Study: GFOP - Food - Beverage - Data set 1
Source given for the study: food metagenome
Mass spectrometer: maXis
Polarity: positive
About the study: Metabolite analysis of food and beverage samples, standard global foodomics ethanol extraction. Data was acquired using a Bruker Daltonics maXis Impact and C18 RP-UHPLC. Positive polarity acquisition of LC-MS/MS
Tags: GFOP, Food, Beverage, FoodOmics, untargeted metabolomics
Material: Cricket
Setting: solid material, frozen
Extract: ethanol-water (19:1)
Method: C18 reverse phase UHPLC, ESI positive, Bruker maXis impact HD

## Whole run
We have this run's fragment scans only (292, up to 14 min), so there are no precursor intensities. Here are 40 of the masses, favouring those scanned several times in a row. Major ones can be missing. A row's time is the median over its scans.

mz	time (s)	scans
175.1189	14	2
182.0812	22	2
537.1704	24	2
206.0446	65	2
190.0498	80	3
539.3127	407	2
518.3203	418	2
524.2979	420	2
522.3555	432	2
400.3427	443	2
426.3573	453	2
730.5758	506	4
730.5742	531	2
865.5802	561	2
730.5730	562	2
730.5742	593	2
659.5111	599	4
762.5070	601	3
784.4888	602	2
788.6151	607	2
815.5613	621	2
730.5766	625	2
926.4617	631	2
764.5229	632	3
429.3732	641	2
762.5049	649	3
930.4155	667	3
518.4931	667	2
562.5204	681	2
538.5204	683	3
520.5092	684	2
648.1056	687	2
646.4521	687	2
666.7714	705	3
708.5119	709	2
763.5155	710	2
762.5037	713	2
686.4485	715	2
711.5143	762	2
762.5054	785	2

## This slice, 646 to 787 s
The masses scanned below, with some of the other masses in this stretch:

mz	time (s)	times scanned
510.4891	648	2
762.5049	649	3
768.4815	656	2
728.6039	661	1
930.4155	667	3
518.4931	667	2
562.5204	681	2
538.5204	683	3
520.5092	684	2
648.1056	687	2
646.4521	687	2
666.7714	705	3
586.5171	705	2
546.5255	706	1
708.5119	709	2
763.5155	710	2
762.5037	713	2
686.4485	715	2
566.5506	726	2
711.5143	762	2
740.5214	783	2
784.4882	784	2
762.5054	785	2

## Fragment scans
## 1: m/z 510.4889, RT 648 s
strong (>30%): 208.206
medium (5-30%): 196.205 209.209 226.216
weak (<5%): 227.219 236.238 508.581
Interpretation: Likely the lipid Cer 32:1;O2 (C32H63NO3, [M+H]+). Estimated probability 0.75.
Fragment ions: 208.206 = C14H26N+ | 226.216 = C14H28NO+

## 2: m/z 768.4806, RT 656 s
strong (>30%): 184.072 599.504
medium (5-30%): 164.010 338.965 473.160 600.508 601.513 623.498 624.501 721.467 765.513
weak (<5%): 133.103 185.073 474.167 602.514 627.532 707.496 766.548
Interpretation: Ion formula probably C41H71NO10P+. Estimated probability 0.61.
Fragment ions: 164.010 = C4H7NO4P+ | 184.072 = C5H15NO4P+ | 599.504 = C39H67O4+

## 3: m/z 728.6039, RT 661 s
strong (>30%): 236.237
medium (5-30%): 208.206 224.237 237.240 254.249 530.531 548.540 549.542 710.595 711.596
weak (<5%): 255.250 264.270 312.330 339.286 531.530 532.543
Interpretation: Likely the lipid HexCer 36:1;O2 (C42H81NO8, [M+H]+). Estimated probability 0.77.
Fragment ions: 208.206 = C14H26N+ | 224.237 = C15H30N+ | 236.237 = C16H30N+ | 254.249 = C16H32NO+ | 530.531 = C36H68NO+ | 548.540 = C36H70NO2+ | 710.595 = C42H80NO7+ loss of H2O

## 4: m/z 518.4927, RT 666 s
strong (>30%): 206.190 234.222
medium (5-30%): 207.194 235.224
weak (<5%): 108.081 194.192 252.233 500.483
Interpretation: Likely formula C34H65NO3 ([M+H-H2O]+, ion C34H64NO2+). Estimated probability 0.84.
Fragment ions: 206.190 = C14H24N+ | 234.222 = C16H28N+

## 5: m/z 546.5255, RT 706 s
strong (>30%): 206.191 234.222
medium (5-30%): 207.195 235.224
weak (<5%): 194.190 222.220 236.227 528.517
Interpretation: Tentatively the lipid Cer 36:2;O2 (C36H69NO3, [M+H-H2O]+). Estimated probability 0.53.
Fragment ions: 206.191 = C14H24N+ | 234.222 = C16H28N+

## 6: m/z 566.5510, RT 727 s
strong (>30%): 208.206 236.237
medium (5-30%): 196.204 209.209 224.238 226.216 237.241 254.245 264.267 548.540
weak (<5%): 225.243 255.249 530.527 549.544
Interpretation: Likely formula C36H71NO3 ([M+H]+, ion C36H72NO3+). Estimated probability 0.99. Class: Sphingolipids.
Fragment ions: 208.206 = C14H26N+ | 226.216 = C14H28NO+ | 236.237 = C16H30N+ | 264.267 = C18H34N+ | 548.540 = C36H70NO2+ loss of H2O

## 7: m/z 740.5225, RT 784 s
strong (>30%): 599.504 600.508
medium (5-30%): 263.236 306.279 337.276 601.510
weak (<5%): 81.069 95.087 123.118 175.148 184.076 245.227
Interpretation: Lipid: PE 36:4 (C41H74NO8P, [M+H]+).
Fragment ions: 263.236 = C18H31O+ | 306.279 = C20H36NO+ | 599.504 = C39H67O4+

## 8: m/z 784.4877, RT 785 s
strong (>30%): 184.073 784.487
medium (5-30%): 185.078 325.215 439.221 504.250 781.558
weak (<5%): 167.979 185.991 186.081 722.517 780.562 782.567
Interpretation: Elutes with scan 7, and the two masses fit one molecule, C41H74NO8P, as [M+H]+ there and [M+2Na-H]+ here. Without that clue: Level 4: C45H71NO8P+.
Fragment ions: 184.073 = C5H15NO4P+ | 504.250 = C27H39NO6P+ | 784.487 = precursor

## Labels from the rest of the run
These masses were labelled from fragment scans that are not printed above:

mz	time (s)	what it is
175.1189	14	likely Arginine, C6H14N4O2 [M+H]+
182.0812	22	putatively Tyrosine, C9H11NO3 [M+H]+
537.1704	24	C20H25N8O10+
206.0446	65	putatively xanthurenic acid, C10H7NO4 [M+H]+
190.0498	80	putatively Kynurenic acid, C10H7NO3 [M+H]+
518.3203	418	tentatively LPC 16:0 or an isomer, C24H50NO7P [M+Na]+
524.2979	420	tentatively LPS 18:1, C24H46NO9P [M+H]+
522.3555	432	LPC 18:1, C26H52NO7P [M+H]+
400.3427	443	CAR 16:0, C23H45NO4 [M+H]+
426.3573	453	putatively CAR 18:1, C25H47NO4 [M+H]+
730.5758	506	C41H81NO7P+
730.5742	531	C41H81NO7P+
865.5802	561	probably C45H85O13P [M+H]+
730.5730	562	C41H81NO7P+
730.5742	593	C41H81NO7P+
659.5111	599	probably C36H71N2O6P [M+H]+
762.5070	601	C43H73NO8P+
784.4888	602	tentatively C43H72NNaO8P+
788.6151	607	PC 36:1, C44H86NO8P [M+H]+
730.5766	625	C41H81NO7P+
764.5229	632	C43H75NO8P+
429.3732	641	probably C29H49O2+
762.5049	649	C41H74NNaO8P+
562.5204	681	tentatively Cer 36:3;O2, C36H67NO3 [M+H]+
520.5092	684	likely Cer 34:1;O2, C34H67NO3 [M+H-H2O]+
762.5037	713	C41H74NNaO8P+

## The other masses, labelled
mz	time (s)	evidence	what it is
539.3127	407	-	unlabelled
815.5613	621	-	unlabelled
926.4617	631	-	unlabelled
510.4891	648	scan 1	likely Cer 32:1;O2, C32H63NO3 [M+H]+
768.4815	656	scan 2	tentatively C41H71NO10P+
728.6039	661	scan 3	likely HexCer 36:1;O2, C42H81NO8 [M+H]+
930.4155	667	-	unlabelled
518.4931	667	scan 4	probably C34H65NO3 [M+H-H2O]+
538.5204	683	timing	probably [M+H]+ of the molecule that gives 520.5092 (likely Cer 34:1;O2)
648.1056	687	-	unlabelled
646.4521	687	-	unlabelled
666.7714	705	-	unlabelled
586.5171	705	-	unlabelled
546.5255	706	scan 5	tentatively Cer 36:2;O2, C36H69NO3 [M+H-H2O]+
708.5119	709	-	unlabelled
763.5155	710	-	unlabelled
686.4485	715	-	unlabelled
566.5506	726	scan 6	probably C36H71NO3 [M+H]+
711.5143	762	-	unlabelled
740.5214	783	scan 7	PE 36:4, C41H74NO8P [M+H]+
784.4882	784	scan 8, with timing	C45H71NO8P+, though it may just be [M+2Na-H]+ of the molecule that gives 740.5214 (PE 36:4)
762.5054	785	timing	probably [M+Na]+ of the molecule that gives 740.5214 (PE 36:4)

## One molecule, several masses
- At 684 s, 2 masses probably come from one molecule, likely Cer 34:1;O2 (C34H67NO3): 520.5092 [M+H-H2O]+ and 538.5204 [M+H]+.
- At 783 s, 2 masses probably come from one molecule, PE 36:4 (C41H74NO8P): 740.5214 [M+H]+ and 762.5054 [M+Na]+.